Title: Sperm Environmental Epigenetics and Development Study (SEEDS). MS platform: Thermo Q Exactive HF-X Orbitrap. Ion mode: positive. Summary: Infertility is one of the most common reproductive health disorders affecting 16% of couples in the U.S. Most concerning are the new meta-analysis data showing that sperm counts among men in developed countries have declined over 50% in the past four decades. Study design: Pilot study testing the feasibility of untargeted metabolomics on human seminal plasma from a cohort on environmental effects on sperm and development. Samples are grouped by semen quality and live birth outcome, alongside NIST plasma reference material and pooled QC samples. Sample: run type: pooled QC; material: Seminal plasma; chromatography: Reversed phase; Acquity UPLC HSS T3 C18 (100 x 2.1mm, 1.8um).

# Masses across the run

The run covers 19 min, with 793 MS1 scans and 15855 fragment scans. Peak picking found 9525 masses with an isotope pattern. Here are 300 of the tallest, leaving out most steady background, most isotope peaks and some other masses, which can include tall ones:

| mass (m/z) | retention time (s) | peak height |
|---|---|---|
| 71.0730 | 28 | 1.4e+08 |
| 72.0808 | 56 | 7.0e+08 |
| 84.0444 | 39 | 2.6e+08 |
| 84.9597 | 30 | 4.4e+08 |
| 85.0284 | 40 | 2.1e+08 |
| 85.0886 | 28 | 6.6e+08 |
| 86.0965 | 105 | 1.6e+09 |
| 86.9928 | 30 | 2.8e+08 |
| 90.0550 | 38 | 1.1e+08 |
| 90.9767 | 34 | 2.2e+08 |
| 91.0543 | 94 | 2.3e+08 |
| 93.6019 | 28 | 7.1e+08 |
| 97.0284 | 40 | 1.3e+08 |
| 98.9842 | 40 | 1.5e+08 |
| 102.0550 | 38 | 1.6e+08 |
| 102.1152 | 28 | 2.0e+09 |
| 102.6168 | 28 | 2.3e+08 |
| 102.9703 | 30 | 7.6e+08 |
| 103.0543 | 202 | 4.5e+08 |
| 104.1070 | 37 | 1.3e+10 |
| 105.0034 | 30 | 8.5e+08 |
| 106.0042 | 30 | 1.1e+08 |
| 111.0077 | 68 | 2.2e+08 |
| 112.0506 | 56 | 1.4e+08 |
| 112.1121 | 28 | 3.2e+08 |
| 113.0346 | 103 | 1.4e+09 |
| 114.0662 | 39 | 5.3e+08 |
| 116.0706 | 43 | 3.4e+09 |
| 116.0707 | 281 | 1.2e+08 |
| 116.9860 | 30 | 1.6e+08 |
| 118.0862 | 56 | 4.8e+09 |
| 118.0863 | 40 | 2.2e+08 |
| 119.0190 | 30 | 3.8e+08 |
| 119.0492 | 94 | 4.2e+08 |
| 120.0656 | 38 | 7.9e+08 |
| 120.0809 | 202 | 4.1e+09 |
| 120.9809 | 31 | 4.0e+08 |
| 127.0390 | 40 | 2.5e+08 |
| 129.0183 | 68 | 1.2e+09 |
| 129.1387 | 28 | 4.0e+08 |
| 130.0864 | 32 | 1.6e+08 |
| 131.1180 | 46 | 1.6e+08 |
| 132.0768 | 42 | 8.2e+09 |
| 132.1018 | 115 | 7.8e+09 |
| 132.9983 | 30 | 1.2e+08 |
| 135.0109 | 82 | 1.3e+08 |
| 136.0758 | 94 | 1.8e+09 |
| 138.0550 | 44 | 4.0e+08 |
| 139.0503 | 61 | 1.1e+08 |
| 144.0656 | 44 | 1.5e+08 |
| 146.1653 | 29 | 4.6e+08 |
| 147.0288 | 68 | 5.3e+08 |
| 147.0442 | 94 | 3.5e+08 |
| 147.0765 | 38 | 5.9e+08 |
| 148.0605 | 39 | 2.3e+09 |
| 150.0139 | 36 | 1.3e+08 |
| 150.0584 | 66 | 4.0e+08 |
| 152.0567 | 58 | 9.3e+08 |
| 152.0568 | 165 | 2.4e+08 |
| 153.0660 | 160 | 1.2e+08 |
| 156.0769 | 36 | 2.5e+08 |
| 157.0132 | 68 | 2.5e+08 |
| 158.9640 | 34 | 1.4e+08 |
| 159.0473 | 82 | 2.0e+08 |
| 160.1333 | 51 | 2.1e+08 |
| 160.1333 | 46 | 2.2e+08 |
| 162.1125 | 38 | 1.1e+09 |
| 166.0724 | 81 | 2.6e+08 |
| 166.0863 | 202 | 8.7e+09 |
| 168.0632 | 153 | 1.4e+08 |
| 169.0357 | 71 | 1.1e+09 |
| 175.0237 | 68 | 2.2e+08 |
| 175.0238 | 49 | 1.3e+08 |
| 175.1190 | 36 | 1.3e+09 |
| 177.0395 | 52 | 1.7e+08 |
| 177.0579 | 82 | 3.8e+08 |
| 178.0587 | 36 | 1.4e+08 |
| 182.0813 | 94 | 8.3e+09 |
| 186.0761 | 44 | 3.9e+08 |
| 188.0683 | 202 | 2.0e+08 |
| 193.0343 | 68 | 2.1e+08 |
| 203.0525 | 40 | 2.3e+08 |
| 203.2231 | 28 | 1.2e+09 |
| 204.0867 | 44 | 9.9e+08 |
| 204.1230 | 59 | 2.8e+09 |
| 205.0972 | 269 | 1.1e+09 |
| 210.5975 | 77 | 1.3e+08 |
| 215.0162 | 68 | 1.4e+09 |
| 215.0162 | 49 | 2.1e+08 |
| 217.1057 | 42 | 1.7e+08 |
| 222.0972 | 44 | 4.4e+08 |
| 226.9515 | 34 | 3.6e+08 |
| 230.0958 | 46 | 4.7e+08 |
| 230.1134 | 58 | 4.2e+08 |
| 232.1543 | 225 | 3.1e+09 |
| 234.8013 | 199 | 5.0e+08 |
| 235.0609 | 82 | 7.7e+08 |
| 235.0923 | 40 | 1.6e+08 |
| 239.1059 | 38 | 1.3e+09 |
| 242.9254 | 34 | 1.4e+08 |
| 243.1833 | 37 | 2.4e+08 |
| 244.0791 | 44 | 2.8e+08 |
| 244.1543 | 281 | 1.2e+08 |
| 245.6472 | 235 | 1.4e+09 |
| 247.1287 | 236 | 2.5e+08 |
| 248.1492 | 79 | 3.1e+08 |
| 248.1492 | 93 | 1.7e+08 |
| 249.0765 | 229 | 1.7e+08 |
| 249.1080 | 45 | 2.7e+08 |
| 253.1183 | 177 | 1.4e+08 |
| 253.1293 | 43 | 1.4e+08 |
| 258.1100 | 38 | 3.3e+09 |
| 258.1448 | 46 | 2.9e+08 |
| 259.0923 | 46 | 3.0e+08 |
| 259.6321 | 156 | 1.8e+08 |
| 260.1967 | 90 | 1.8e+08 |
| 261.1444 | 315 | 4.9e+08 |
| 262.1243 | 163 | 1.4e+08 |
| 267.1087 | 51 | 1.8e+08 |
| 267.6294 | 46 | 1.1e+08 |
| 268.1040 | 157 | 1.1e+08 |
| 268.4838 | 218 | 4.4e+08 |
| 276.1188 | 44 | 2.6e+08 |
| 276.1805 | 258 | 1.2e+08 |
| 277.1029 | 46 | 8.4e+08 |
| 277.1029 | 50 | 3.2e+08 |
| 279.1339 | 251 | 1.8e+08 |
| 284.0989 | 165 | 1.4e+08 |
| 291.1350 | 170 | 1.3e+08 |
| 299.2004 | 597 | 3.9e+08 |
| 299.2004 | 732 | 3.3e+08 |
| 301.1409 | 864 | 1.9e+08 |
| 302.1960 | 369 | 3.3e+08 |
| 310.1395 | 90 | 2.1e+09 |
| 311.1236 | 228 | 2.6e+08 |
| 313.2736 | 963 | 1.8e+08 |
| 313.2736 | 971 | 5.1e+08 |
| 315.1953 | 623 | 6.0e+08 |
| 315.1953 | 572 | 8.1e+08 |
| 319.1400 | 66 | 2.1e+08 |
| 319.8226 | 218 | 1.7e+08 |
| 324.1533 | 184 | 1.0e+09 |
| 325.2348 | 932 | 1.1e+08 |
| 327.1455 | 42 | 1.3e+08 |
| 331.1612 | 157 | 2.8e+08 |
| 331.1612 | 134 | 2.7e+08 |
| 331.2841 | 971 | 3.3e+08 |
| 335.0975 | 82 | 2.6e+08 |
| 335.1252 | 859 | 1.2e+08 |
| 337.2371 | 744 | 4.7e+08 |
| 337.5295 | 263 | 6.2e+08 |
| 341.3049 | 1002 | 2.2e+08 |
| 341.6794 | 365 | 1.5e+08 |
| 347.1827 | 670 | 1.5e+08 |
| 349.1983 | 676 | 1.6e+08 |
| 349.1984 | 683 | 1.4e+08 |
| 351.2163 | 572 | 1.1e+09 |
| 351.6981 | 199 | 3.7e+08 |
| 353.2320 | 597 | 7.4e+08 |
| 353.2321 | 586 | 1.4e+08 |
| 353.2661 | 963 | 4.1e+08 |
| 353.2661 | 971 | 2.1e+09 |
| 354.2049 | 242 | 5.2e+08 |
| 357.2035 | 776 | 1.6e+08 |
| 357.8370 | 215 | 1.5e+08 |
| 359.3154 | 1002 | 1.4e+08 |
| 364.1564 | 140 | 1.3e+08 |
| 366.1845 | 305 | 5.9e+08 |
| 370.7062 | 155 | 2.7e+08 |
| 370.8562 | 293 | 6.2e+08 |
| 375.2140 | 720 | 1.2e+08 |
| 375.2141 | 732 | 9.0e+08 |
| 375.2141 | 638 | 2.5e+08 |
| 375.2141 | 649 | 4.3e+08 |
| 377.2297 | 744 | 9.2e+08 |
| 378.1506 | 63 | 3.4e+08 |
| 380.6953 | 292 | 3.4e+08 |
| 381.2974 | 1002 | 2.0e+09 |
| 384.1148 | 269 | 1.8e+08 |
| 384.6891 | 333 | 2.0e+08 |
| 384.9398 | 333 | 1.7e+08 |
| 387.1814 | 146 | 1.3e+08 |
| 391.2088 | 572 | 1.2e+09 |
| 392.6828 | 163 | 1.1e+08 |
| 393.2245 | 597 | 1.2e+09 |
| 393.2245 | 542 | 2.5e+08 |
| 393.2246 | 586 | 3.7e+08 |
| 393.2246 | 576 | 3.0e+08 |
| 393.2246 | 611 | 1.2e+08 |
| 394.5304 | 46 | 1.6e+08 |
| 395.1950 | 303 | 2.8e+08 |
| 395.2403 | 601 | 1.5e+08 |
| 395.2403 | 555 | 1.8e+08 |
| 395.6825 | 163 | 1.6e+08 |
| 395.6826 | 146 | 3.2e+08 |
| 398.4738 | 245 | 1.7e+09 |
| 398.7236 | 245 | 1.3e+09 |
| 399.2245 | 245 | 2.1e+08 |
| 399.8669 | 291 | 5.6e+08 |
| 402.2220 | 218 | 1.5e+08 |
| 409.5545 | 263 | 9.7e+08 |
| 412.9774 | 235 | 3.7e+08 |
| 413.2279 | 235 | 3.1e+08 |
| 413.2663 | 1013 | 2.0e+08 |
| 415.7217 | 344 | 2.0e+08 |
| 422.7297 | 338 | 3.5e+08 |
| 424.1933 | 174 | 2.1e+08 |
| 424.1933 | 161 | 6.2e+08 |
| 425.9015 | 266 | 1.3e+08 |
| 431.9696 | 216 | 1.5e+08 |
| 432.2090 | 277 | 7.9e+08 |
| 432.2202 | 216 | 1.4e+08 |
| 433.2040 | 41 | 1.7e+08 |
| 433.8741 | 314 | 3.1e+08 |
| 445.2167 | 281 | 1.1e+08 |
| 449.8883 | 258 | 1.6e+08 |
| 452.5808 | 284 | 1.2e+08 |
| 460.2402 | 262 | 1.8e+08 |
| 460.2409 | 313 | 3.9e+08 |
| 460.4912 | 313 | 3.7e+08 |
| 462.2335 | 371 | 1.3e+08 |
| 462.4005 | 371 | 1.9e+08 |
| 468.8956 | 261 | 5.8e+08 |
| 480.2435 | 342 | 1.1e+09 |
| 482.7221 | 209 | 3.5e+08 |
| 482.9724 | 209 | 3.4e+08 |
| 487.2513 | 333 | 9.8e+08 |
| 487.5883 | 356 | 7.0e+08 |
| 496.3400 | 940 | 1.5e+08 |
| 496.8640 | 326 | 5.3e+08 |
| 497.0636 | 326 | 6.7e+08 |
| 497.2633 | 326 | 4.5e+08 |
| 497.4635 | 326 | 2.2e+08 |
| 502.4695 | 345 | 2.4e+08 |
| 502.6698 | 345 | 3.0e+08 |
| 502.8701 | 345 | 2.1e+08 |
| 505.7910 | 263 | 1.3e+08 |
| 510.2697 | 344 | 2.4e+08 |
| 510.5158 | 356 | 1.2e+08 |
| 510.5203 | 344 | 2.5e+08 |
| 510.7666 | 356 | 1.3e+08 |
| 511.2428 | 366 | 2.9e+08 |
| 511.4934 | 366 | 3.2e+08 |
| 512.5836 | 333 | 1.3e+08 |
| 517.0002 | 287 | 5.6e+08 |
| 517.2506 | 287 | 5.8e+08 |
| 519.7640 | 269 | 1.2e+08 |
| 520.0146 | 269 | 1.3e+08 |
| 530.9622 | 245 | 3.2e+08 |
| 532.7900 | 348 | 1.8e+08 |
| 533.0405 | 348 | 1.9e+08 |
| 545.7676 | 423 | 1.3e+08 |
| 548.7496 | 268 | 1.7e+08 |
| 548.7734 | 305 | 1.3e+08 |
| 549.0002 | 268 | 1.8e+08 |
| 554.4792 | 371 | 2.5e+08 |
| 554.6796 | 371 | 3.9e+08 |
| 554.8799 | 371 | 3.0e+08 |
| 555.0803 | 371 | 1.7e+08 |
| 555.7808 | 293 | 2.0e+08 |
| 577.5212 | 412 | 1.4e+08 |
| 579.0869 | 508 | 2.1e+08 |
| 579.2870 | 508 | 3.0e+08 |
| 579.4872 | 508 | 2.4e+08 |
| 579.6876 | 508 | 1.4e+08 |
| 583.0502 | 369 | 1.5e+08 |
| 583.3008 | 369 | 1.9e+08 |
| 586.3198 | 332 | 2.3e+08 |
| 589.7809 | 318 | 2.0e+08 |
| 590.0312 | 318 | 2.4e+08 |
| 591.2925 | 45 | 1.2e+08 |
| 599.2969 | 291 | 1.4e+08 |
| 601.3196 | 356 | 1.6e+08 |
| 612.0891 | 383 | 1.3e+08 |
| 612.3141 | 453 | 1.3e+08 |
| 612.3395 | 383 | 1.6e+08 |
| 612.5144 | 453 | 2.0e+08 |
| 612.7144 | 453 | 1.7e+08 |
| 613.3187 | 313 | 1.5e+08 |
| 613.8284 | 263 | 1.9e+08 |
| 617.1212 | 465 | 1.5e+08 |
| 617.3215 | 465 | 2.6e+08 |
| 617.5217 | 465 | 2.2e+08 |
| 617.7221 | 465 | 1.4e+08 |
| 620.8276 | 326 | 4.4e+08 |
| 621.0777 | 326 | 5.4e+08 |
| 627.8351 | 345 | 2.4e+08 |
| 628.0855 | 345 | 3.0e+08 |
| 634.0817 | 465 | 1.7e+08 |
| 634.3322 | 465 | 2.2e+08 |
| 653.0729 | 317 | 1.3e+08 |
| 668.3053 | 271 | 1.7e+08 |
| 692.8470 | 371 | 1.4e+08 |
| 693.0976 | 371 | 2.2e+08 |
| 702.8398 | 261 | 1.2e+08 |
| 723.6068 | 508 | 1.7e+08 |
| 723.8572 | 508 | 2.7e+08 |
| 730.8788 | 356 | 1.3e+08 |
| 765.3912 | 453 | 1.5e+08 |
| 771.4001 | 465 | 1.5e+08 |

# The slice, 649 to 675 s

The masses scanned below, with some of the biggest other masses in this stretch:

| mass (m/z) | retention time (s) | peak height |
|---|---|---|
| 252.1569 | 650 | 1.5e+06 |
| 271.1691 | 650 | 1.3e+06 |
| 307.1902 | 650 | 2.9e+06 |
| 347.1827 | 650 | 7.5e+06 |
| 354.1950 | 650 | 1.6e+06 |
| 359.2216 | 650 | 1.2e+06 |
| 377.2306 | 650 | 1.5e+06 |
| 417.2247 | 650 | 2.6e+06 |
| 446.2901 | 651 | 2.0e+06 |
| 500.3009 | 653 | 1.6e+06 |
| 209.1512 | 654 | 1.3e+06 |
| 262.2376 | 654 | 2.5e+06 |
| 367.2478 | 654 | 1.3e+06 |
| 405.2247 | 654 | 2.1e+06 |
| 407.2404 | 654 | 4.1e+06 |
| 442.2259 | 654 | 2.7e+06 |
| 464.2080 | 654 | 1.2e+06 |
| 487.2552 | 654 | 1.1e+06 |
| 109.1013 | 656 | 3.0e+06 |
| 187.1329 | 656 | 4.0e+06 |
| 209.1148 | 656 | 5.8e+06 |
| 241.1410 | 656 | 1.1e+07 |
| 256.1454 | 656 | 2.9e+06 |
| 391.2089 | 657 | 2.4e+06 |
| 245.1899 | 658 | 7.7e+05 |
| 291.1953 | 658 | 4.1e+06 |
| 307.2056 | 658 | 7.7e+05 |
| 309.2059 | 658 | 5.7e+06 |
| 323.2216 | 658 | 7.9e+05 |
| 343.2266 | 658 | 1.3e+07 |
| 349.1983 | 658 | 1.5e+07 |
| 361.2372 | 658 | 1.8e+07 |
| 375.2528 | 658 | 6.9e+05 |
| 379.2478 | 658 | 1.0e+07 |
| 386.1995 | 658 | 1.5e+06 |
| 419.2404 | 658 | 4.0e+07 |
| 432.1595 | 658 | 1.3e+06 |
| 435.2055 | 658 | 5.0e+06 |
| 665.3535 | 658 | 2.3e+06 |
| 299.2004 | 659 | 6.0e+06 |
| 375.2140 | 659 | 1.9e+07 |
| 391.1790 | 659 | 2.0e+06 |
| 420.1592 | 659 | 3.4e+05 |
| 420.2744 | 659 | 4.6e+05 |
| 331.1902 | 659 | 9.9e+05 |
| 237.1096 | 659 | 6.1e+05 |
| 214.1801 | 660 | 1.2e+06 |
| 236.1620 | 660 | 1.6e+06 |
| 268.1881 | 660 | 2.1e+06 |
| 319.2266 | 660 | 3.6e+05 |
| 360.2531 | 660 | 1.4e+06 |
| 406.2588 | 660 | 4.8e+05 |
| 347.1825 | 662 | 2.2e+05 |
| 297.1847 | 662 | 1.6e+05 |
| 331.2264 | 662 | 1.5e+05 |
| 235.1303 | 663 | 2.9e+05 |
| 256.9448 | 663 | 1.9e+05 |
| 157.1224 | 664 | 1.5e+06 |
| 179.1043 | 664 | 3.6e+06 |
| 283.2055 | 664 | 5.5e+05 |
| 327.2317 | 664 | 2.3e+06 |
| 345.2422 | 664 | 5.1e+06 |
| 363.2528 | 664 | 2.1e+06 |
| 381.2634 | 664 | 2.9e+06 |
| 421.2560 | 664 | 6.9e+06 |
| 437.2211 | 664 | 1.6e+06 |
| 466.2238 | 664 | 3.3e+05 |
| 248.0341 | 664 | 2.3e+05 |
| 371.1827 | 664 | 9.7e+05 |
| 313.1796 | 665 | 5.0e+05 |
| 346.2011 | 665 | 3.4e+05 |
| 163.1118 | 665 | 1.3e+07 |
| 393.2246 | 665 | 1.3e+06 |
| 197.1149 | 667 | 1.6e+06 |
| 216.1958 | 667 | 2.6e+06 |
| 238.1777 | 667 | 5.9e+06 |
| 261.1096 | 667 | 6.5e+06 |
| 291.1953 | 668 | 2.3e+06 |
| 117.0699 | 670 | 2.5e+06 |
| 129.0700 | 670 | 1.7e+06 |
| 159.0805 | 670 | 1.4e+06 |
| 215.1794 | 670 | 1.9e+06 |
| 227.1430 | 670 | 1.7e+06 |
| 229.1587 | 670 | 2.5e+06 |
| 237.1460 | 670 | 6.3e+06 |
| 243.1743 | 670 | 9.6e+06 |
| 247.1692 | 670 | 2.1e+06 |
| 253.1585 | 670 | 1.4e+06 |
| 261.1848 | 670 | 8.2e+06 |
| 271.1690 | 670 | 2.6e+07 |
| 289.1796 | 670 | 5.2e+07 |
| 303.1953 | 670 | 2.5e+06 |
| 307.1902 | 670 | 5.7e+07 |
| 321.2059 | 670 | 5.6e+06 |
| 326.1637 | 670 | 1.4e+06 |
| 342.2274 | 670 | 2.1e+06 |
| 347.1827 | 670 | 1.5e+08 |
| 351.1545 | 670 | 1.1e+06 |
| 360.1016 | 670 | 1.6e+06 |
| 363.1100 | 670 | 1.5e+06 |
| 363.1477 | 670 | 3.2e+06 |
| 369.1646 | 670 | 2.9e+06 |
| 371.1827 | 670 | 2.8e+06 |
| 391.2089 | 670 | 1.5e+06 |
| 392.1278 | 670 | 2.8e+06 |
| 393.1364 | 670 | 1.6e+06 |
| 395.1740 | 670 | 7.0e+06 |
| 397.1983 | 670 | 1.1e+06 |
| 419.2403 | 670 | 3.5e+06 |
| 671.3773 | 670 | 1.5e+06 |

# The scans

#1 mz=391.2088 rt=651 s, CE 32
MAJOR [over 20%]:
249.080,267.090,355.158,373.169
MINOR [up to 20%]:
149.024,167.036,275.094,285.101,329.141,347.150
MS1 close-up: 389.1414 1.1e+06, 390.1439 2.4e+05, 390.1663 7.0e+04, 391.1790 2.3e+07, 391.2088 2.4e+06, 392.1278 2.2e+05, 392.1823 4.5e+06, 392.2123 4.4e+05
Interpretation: Tentative composition C20H32NaO6+. This scan alone may not settle the call. The spectrum may be mixed.

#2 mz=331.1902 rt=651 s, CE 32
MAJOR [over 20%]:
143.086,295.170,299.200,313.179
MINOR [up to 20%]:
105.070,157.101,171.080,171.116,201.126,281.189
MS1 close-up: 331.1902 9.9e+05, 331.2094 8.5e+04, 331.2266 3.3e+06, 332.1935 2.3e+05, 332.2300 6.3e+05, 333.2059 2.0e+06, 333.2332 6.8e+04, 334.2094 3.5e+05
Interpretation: The ion is C20H27O4+. (p = 1.00) The spectrum may be mixed.
Fragment ions:
- m/z 105.070 C8H9+
- m/z 143.086 C11H11+
- m/z 157.101 C12H13+
- m/z 171.080 C12H11O+
- m/z 171.116 C13H15+
- m/z 295.170 C20H23O2+ (loss of 2 H2O)
- m/z 313.179 C20H25O3+ (loss of H2O)

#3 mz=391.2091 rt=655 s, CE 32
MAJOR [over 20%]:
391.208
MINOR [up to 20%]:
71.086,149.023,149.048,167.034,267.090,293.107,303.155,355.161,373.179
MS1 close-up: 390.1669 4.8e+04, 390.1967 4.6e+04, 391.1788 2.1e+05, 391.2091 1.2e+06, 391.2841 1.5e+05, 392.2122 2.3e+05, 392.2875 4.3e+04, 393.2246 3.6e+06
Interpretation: Tentative composition C20H32NaO6+. This scan alone may not settle the call.

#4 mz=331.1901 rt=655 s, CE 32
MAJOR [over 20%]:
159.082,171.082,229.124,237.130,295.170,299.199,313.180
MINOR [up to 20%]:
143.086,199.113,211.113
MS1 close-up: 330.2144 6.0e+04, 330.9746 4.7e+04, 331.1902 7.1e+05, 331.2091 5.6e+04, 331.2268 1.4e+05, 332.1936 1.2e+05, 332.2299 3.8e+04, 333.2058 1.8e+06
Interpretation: The ion is C20H27O4+. (p = 1.00).
Fragment ions:
- m/z 143.086 C11H11+
- m/z 171.082 C12H11O+
- m/z 211.113 C15H15O+
- m/z 295.170 C20H23O2+ (loss of 2 H2O)
- m/z 313.180 C20H25O3+ (loss of H2O)

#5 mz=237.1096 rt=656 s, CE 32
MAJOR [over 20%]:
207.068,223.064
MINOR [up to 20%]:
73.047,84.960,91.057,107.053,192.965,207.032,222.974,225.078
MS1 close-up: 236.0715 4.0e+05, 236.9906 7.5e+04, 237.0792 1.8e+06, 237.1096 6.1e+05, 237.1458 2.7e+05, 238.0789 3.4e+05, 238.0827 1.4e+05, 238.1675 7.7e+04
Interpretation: Likely siloxane background ion. (p = 0.95) The spectrum may be mixed.

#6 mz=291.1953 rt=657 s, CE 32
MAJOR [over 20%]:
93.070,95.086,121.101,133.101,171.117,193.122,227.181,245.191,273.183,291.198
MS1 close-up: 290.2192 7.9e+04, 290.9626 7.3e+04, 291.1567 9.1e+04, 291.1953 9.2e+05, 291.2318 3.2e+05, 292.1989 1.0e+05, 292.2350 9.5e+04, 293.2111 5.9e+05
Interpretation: Neutral losses: CH2O2 to 245.191. Small ions: 171.117 C13H15+, 133.101 C10H13+, 121.101 C9H13+, 95.086 C7H11+, 93.070 C7H9+.

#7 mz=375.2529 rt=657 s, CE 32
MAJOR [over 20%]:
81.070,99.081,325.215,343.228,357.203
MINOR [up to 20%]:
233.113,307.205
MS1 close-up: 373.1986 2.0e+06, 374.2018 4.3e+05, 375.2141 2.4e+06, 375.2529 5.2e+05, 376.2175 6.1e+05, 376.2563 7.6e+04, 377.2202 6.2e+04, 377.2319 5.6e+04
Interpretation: Tentative composition C23H35O4+. This spectrum alone may not be enough to confirm it. (p = 0.61) The spectrum may be mixed.
Fragment ions:
- m/z 81.070 C6H9+
- m/z 99.081 C6H11O+
- m/z 307.205 C22H27O+
- m/z 325.215 C22H29O2+
- m/z 343.228 C22H31O3+ (loss of CH4O)

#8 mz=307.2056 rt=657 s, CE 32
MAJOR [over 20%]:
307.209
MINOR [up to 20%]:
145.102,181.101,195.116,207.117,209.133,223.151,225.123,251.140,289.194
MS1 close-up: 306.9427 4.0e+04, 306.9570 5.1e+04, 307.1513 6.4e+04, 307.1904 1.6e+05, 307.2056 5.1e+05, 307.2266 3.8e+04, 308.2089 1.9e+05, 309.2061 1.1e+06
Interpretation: Small ions: 145.102 C11H13+.

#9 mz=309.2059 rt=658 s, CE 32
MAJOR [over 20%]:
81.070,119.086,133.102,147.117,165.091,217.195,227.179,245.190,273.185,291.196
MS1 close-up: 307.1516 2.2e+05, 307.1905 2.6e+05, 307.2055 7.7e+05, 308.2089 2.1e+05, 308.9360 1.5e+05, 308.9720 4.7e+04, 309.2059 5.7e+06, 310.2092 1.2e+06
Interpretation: The ion is C18H29O4+. (p = 0.99).
Fragment ions:
- m/z 81.070 C6H9+
- m/z 119.086 C9H11+
- m/z 133.102 C10H13+
- m/z 147.117 C11H15+
- m/z 165.091 C10H13O2+
- m/z 217.195 C16H25+ (loss of C2H4O4)
- m/z 227.179 C17H23+
- m/z 245.190 C17H25O+ (loss of CH2O2 + H2O)
- m/z 273.185 C18H25O2+ (loss of 2 H2O)
- m/z 291.196 C18H27O3+ (loss of H2O)

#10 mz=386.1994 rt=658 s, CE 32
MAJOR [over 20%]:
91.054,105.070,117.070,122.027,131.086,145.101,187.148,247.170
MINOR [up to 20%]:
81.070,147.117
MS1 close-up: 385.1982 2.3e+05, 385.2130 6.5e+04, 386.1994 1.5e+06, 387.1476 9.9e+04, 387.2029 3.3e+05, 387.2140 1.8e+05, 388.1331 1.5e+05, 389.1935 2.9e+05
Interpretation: Likely formula C19H31NO5S ([M+H]+, ion C19H32NO5S+). (p = 0.81).
Ranked candidates for C19H31NO5S [M+H]+:
- CC1CCCC=CC2CCCC2C(O)C(SCC(N)C(=O)O)CC(=O)O1 (in silico) (13%)
- other (87%)
Fragment ions:
- m/z 81.070 C6H9+
- m/z 91.054 C7H7+
- m/z 105.070 C8H9+
- m/z 117.070 C9H9+
- m/z 122.027 C3H8NO2S+
- m/z 131.086 C10H11+
- m/z 145.101 C11H13+
- m/z 147.117 C11H15+
- m/z 187.148 C14H19+
- m/z 247.170 C16H23O2+

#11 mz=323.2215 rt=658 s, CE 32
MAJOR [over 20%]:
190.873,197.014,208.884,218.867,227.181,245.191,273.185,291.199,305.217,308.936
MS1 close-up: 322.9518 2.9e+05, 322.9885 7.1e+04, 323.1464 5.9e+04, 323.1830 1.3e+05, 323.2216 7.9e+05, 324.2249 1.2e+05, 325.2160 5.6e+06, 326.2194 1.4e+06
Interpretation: The ion is C19H31O4+. This scan alone may not settle the call. Some main peaks are unassigned, so the spectrum may be mixed.

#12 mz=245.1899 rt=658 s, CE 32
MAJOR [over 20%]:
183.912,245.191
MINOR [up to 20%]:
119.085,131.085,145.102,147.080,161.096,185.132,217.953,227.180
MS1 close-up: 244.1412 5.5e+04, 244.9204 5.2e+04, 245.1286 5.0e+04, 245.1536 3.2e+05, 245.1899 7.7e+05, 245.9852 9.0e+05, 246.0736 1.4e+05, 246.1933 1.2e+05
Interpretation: Appears at about the same time as scan 9, whose fragments include this mass, so it may be a piece broken off in the ion source. Going by this scan only: Neutral losses: H2O to 227.180. Small ions: 145.102 C11H13+, 131.085 C10H11+, 119.085 C9H11+.

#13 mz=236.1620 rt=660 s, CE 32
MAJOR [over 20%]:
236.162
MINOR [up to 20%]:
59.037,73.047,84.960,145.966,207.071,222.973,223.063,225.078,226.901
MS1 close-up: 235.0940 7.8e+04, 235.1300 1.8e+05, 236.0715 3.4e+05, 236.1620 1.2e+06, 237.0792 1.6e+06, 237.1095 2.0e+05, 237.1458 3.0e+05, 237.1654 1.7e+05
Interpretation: Likely siloxane background ion. (p = 0.95)

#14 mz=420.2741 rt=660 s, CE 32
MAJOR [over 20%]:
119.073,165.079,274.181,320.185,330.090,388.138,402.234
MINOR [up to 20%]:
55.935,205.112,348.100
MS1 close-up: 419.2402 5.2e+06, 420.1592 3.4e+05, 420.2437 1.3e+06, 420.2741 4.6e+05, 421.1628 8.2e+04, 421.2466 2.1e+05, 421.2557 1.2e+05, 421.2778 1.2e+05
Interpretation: Tentative composition C24H38NO5+. This scan alone may not settle the call. (p = 0.71) The spectrum may be mixed.
Fragment ions:
- m/z 119.073 C8H9N+•
- m/z 165.079 C9H11NO2+•
- m/z 274.181 C17H24NO2+
- m/z 320.185 C18H26NO4+

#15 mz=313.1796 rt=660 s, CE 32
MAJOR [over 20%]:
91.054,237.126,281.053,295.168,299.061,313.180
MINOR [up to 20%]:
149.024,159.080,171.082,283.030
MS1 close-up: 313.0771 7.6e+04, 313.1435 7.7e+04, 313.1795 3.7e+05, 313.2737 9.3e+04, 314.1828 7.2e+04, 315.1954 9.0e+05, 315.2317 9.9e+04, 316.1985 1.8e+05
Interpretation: Small ions: 91.054 C7H7+.

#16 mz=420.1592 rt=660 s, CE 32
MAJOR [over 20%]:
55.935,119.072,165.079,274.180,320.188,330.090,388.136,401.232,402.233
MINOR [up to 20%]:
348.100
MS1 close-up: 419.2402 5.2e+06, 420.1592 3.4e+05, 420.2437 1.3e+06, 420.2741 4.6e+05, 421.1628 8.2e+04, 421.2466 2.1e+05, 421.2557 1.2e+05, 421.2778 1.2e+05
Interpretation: Probably not a sample metabolite as such: iron adduct ion, FeC18H35NO4Cl+. This scan alone may not settle the call. (p = 0.78) The spectrum may be mixed.

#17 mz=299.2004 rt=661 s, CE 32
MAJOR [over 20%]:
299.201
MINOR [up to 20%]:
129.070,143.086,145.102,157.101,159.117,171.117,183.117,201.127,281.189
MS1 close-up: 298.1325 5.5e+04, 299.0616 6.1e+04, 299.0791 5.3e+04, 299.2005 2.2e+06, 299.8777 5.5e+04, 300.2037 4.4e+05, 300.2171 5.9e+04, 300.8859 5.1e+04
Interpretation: The ion is C20H27O2+. (p = 1.00).
Fragment ions:
- m/z 129.070 C10H9+
- m/z 143.086 C11H11+
- m/z 145.102 C11H13+
- m/z 157.101 C12H13+
- m/z 159.117 C12H15+
- m/z 171.117 C13H15+
- m/z 183.117 C14H15+
- m/z 201.127 C14H17O+ (loss of C6H10O)
- m/z 281.189 C20H25O+ (loss of H2O)
- m/z 299.201 C20H27O2+ (precursor)

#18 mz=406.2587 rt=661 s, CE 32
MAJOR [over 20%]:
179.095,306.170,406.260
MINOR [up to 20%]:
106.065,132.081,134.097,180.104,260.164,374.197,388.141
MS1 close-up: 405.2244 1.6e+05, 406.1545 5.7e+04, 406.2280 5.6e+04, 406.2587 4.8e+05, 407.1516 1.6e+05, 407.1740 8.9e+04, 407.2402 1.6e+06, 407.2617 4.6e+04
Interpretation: Tentative composition C23H36NO5+. This scan alone may not settle the call. (p = 0.78).
Fragment ions:
- m/z 106.065 C7H8N+
- m/z 132.081 C9H10N+
- m/z 134.097 C9H12N+
- m/z 179.095 C10H13NO2+•
- m/z 306.170 C17H24NO4+
- m/z 406.260 C23H36NO5+ (precursor)

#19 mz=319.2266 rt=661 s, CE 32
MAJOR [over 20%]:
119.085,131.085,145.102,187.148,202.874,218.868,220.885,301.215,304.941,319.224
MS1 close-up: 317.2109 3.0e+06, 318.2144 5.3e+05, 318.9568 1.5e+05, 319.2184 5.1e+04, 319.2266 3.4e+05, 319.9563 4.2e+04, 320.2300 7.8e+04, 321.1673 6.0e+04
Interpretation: Small ions: 145.102 C11H13+, 119.085 C9H11+.

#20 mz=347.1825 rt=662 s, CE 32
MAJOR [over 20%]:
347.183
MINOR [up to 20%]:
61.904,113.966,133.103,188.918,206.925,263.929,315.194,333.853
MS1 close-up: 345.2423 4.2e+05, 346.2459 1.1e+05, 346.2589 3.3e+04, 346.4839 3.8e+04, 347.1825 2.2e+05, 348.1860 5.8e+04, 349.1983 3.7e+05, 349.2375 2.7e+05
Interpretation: Tentative composition C18H28NaO5+. This scan alone may not settle the call.

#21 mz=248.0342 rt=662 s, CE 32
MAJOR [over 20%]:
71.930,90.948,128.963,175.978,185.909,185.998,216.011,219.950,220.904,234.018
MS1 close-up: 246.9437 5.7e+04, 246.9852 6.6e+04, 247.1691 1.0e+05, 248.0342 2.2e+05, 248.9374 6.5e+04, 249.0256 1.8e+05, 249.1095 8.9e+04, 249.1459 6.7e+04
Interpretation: Likely inorganic or metal-containing ion. (p = 0.80)

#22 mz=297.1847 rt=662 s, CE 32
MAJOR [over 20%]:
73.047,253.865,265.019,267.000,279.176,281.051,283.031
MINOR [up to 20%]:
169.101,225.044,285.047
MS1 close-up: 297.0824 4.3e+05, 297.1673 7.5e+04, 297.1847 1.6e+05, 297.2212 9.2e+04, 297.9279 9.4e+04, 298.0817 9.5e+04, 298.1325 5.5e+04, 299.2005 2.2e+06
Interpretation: Small ions: 169.101 C13H13+. The spectrum may be mixed.

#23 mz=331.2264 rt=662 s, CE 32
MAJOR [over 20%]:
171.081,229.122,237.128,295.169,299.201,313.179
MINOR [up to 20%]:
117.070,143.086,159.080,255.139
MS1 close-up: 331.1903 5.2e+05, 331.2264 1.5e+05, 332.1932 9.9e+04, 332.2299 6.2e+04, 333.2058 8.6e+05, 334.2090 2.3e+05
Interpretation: The ion is C21H31O3+. This scan alone may not settle the call. (p = 0.98) The spectrum may be mixed.
Fragment ions:
- m/z 117.070 C9H9+
- m/z 143.086 C11H11+
- m/z 159.080 C11H11O+
- m/z 171.081 C12H11O+
- m/z 229.122 C15H17O2+
- m/z 299.201 C20H27O2+ (loss of CH4O)

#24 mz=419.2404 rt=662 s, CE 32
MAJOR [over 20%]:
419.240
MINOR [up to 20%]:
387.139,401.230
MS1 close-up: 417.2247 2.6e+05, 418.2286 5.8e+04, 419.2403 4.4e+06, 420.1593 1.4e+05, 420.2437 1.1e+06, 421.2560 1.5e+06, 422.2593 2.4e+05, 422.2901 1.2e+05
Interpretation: Tentative composition C22H36NaO6+. (p = 0.81).
Fragment ions:
- m/z 401.230 C22H34NaO5+ (loss of H2O)
- m/z 419.240 C22H36NaO6+ (precursor)

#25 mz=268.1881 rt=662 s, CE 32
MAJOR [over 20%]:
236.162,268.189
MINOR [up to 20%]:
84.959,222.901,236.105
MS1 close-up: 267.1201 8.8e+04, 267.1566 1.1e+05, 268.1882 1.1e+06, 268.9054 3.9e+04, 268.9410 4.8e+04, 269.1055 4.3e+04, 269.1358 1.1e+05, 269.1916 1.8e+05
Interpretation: Tentative composition C13H27NNaO3+. This scan alone may not settle the call. (p = 0.82).
Fragment ions:
- m/z 236.162 C12H23NNaO2+ (loss of CH4O)
- m/z 268.189 C13H27NNaO3+ (precursor)

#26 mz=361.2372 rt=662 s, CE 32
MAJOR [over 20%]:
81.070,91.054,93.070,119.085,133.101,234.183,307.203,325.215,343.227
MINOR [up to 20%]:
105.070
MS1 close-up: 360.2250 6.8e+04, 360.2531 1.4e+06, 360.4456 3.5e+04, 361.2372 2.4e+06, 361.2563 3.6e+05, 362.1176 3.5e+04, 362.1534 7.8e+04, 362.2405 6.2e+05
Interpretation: The ion is C22H33O4+. (p = 1.00).
Fragment ions:
- m/z 81.070 C6H9+
- m/z 91.054 C7H7+
- m/z 93.070 C7H9+
- m/z 105.070 C8H9+
- m/z 119.085 C9H11+
- m/z 133.101 C10H13+
- m/z 325.215 C22H29O2+ (loss of 2 H2O)
- m/z 343.227 C22H31O3+ (loss of H2O)

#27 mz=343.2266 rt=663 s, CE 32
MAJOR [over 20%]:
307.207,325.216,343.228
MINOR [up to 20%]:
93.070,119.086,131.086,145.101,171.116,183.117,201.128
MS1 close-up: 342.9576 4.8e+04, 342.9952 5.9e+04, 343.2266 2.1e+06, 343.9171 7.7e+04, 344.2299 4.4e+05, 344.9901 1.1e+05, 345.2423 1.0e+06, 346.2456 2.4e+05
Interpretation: Comes out with scan 26, whose fragments include this mass, so it may be a piece formed before the scan. From this scan alone: The ion is C22H31O3+. (p = 1.00).
Fragment ions:
- m/z 93.070 C7H9+
- m/z 119.086 C9H11+
- m/z 131.086 C10H11+
- m/z 145.101 C11H13+
- m/z 183.117 C14H15+
- m/z 201.128 C14H17O+
- m/z 325.216 C22H29O2+ (loss of H2O)
- m/z 343.228 C22H31O3+ (precursor)

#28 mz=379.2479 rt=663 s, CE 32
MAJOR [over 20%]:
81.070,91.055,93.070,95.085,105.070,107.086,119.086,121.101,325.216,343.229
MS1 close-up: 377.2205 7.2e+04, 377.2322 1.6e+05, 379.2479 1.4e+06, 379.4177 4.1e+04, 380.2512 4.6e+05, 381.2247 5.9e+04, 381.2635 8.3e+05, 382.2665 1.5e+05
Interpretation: The ion is C22H35O5+. (p = 0.99).
Fragment ions:
- m/z 81.070 C6H9+
- m/z 91.055 C7H7+
- m/z 93.070 C7H9+
- m/z 95.085 C7H11+
- m/z 105.070 C8H9+
- m/z 107.086 C8H11+
- m/z 119.086 C9H11+
- m/z 121.101 C9H13+
- m/z 325.216 C22H29O2+ (loss of 3 H2O)

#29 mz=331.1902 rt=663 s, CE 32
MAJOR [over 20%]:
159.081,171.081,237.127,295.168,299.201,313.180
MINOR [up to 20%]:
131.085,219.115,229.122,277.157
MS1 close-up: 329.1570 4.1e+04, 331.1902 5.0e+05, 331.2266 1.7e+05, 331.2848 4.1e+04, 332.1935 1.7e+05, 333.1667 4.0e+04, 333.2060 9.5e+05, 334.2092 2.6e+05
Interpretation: The ion is C20H27O4+. (p = 1.00).
Fragment ions:
- m/z 131.085 C10H11+
- m/z 159.081 C11H11O+
- m/z 171.081 C12H11O+
- m/z 229.122 C15H17O2+
- m/z 237.127 C17H17O+
- m/z 313.180 C20H25O3+ (loss of H2O)

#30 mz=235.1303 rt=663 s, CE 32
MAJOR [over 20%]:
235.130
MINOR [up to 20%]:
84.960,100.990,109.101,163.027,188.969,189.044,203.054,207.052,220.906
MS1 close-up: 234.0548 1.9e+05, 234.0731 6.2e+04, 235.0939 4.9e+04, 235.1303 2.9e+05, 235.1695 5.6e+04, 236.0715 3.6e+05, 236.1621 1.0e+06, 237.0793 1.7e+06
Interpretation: The ion is C12H20NaO3+. This ion alone may not settle the call.

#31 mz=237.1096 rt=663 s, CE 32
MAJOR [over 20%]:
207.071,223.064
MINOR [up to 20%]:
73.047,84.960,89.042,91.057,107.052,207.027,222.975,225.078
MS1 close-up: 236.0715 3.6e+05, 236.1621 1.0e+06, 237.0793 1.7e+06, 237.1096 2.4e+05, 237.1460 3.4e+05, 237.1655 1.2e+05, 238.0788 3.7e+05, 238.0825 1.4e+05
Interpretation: Likely siloxane background ion. (p = 0.95) The spectrum may be mixed.

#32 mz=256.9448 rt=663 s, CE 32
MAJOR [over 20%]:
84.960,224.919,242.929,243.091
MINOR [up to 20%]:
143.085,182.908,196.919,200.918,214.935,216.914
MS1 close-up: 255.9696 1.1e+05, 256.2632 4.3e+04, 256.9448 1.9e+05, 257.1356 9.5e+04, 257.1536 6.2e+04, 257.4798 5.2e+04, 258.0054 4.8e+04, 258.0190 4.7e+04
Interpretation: Likely inorganic or metal-containing ion. (p = 0.80) The spectrum may be mixed.

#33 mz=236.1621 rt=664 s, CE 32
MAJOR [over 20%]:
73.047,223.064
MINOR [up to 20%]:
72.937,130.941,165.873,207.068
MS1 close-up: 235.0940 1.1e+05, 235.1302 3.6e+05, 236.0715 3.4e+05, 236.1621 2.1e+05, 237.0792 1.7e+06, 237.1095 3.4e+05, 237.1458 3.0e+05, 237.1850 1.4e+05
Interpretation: Appears at about the same time as scan 25, which has this ion among its fragments, so it may be a piece formed before the scan. Going by this scan only: Likely siloxane background ion. (p = 0.95) The spectrum may be mixed.

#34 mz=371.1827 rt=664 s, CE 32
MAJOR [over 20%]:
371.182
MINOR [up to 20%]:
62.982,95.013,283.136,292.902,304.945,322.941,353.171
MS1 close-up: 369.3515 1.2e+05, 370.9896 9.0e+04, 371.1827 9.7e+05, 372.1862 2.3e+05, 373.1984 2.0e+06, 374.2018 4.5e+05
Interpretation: Tentative composition C20H28NaO5+. This scan alone may not settle the call.

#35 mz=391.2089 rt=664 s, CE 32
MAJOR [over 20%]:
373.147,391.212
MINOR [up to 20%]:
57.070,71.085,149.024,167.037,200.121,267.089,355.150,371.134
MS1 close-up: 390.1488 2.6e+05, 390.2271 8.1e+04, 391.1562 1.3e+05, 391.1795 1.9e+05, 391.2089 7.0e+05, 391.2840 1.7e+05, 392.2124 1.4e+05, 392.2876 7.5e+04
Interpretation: Tentative composition C20H32NaO6+.

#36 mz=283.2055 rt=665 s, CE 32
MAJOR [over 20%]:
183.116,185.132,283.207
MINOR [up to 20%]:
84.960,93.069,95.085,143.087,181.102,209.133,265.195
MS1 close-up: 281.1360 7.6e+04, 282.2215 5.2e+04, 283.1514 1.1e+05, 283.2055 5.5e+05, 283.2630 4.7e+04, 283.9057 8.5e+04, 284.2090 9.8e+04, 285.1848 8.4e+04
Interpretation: The ion is C20H27O+. (p = 0.99).
Fragment ions:
- m/z 93.069 C7H9+
- m/z 95.085 C7H11+
- m/z 181.102 C14H13+
- m/z 183.116 C14H15+
- m/z 185.132 C14H17+ (loss of C6H10O)
- m/z 209.133 C16H17+ (loss of C4H10O)
- m/z 265.195 C20H25+ (loss of H2O)
- m/z 283.207 C20H27O+ (precursor)

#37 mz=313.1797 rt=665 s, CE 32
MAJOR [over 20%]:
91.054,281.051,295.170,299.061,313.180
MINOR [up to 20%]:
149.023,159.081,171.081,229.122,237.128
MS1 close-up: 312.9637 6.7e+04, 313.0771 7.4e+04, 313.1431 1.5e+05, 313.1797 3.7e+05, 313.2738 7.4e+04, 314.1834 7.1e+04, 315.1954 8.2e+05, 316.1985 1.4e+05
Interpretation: Small ions: 91.054 C7H7+. The spectrum may be mixed.

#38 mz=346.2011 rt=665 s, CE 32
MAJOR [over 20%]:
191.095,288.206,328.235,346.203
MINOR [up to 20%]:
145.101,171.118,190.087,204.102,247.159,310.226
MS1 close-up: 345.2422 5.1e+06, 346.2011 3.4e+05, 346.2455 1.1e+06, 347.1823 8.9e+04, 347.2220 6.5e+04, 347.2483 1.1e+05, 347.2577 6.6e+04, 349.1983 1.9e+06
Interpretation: The ion is C20H28NO4+. This scan alone may not settle the call. The spectrum may be mixed.

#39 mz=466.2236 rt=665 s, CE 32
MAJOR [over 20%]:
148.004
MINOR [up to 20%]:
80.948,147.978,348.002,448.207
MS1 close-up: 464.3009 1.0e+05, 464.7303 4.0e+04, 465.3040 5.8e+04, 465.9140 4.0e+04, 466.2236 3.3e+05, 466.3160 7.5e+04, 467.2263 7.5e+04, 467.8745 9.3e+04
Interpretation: Tentative composition C22H37NNaO6S+. (p = 0.87).
Fragment ions:
- m/z 148.004 C2H7NNaO3S+

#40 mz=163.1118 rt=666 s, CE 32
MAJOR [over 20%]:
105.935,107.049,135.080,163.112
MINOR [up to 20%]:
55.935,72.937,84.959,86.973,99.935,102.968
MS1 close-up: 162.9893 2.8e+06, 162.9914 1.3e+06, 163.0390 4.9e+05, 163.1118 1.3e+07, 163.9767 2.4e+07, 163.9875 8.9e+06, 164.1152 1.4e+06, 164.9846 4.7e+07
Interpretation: Likely inorganic or metal-containing ion. (p = 0.80)

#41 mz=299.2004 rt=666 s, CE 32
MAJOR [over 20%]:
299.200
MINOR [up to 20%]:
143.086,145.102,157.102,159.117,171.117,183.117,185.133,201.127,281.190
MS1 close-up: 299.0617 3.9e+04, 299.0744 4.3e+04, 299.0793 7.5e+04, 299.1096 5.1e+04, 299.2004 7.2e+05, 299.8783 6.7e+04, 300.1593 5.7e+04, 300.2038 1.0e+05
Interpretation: The ion is C20H27O2+. (p = 1.00).
Fragment ions:
- m/z 143.086 C11H11+
- m/z 145.102 C11H13+
- m/z 157.102 C12H13+
- m/z 159.117 C12H15+
- m/z 171.117 C13H15+
- m/z 183.117 C14H15+
- m/z 185.133 C14H17+
- m/z 201.127 C14H17O+ (loss of C6H10O)
- m/z 281.190 C20H25O+ (loss of H2O)
- m/z 299.200 C20H27O2+ (precursor)

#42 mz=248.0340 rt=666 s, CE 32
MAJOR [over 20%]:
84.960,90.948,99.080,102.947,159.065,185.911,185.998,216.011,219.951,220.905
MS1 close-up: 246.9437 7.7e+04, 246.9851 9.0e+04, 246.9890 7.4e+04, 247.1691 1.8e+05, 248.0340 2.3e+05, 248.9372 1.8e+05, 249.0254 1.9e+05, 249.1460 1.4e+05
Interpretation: Likely inorganic or metal-containing ion. (p = 0.80)

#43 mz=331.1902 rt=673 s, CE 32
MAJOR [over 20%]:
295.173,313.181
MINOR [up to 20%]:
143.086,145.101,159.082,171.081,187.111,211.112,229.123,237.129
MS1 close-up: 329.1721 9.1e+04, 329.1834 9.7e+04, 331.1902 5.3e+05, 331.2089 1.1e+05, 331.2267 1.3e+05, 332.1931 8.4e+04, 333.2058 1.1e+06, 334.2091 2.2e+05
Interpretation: The ion is C20H27O4+. (p = 1.00).
Fragment ions:
- m/z 143.086 C11H11+
- m/z 145.101 C11H13+
- m/z 159.082 C11H11O+
- m/z 171.081 C12H11O+
- m/z 187.111 C13H15O+
- m/z 211.112 C15H15O+
- m/z 229.123 C15H17O2+
- m/z 313.181 C20H25O3+ (loss of H2O)

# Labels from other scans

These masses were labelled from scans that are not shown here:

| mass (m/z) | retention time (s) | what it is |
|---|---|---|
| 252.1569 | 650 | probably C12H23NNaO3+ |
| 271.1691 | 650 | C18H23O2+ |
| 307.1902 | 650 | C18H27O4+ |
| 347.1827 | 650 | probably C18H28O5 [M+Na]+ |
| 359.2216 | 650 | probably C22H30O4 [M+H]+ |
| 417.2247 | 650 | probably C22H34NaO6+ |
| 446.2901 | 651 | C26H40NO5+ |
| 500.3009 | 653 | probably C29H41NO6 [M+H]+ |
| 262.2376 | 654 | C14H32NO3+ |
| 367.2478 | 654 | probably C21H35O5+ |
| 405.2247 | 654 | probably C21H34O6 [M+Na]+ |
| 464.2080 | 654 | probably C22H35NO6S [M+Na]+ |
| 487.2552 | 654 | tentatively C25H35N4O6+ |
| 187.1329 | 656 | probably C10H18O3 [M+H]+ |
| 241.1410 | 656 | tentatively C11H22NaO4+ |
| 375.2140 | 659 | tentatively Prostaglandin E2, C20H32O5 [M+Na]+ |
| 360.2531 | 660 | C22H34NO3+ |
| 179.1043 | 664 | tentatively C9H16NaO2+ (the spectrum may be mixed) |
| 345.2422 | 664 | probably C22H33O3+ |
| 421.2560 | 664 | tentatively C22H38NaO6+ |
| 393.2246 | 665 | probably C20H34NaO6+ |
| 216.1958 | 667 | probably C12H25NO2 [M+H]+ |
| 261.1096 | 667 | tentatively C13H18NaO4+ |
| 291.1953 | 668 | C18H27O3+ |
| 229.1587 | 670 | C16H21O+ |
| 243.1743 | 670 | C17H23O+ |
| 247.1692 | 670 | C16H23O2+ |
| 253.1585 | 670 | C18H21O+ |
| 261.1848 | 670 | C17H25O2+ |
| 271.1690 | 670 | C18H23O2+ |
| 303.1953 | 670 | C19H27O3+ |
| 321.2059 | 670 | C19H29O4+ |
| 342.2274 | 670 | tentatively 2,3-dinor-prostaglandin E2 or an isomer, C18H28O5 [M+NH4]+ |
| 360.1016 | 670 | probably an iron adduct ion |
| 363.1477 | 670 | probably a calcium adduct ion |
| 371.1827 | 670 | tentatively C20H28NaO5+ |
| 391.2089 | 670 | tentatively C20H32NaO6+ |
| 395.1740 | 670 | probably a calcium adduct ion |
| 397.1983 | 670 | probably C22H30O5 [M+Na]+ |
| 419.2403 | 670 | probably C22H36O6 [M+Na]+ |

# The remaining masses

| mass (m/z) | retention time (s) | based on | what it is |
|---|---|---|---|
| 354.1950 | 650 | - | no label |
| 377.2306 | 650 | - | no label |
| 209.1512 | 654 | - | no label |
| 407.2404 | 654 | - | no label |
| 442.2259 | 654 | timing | probably [M+H]+ of the molecule that gives 464.2080 (C22H35NO6S) |
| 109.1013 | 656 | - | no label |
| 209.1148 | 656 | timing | probably [M+Na]+ of the molecule that gives 187.1329 (C10H18O3) |
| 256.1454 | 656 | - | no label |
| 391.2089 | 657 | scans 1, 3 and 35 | tentatively C20H32NaO6+ (the spectrum may be mixed) |
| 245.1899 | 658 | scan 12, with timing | probably an in-source fragment of the molecule that gives 309.2059 (C18H29O4+) |
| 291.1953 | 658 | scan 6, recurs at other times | no label (perhaps background, or a peak's tail) |
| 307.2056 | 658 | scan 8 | no label |
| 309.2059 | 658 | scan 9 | C18H29O4+ |
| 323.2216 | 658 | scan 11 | probably C19H31O4+ (the spectrum may be mixed) |
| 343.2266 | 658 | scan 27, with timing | probably [M+H-2H2O]+ of the molecule that gives 379.2478 (C22H34O5) |
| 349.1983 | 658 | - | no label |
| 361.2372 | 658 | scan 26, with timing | probably [M+H-H2O]+ of the molecule that gives 379.2478 (C22H34O5) |
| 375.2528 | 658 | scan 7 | tentatively C23H35O4+ (the spectrum may be mixed) |
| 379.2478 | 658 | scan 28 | C22H35O5+, which with 361.2372 and 343.2266 fits [M+H]+ of C22H34O5 |
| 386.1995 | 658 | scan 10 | probably C19H31NO5S [M+H]+ |
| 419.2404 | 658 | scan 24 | tentatively C22H36NaO6+ |
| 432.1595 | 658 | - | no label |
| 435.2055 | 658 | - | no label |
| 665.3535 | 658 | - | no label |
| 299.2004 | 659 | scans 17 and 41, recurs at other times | C20H27O2+ (perhaps background, or a peak's tail) |
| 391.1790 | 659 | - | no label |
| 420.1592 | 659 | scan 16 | probably an iron adduct ion |
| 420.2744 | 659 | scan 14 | tentatively C24H38NO5+ (the spectrum may be mixed) |
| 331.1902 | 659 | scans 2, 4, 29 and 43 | C20H27O4+ (the spectrum may be mixed) |
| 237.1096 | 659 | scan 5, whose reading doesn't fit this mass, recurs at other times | no label (perhaps background, or a peak's tail) |
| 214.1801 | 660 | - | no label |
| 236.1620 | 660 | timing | probably an in-source fragment of the molecule that gives 268.1881 (tentatively C13H27NNaO3+) |
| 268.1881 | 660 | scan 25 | tentatively C13H27NNaO3+ |
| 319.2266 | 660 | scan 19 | no label |
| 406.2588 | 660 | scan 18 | tentatively C23H36NO5+ |
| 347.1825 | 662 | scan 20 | tentatively C18H28NaO5+ |
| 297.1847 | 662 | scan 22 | no label |
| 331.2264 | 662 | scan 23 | probably C21H31O3+ (the spectrum may be mixed) |
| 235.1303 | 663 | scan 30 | probably C12H20NaO3+ |
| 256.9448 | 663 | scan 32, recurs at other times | probably an inorganic or metal-containing ion (perhaps background, or a peak's tail) |
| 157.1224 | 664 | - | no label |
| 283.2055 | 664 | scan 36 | C20H27O+ |
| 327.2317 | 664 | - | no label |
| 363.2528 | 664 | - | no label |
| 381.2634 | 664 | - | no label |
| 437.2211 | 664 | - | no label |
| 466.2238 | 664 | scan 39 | tentatively C22H37NNaO6S+ |
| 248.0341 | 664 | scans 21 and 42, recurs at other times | probably an inorganic or metal-containing ion (perhaps background, or a peak's tail) |
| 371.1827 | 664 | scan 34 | tentatively C20H28NaO5+ |
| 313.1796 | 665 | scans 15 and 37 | no label |
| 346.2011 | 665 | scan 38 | probably C20H28NO4+ (the spectrum may be mixed) |
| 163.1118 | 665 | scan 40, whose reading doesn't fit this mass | no label |
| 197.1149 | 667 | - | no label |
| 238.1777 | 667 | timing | probably [M+Na]+ of the molecule that gives 216.1958 (C12H25NO2) |
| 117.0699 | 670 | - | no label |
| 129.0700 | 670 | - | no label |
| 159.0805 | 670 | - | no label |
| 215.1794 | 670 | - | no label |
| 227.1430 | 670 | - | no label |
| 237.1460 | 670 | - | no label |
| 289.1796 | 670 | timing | probably [M+H-2H2O]+ of the molecule that gives 342.2274 (tentatively 2,3-dinor-prostaglandin E2 or an isomer) |
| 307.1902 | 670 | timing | probably [M+H-H2O]+ of the molecule that gives 342.2274 (tentatively 2,3-dinor-prostaglandin E2 or an isomer) |
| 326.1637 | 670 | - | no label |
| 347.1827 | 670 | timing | probably [M+Na]+ of the molecule that gives 342.2274 (tentatively 2,3-dinor-prostaglandin E2 or an isomer) |
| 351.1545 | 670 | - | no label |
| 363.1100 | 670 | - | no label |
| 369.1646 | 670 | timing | probably [M+2Na-H]+ of the molecule that gives 342.2274 (tentatively 2,3-dinor-prostaglandin E2 or an isomer) |
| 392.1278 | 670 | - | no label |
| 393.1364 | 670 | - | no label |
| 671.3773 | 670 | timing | probably [2M+Na]+ of the molecule that gives 342.2274 (tentatively 2,3-dinor-prostaglandin E2 or an isomer) |

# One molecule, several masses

- At 654 s, 2 masses probably come from one molecule, C22H35NO6S: 464.2080 [M+Na]+ and 442.2259 [M+H]+.
- At 656 s, 2 masses probably come from one molecule, C10H18O3: 187.1329 [M+H]+ and 209.1148 [M+Na]+.
- At 658 s, 3 masses probably come from one molecule, C22H34O5: 379.2478 [M+H]+, 361.2372 [M+H-H2O]+ and 343.2266 [M+H-2H2O]+.
- At 667 s, 2 masses probably come from one molecule, C12H25NO2: 216.1958 [M+H]+ and 238.1777 [M+Na]+.
- At 670 s, 6 masses probably come from one molecule, tentatively 2,3-dinor-prostaglandin E2 or an isomer (C18H28O5): 342.2274 [M+NH4]+, 347.1827 [M+Na]+, 307.1902 [M+H-H2O]+, 289.1796 [M+H-2H2O]+, 369.1646 [M+2Na-H]+ and 671.3773 [2M+Na]+.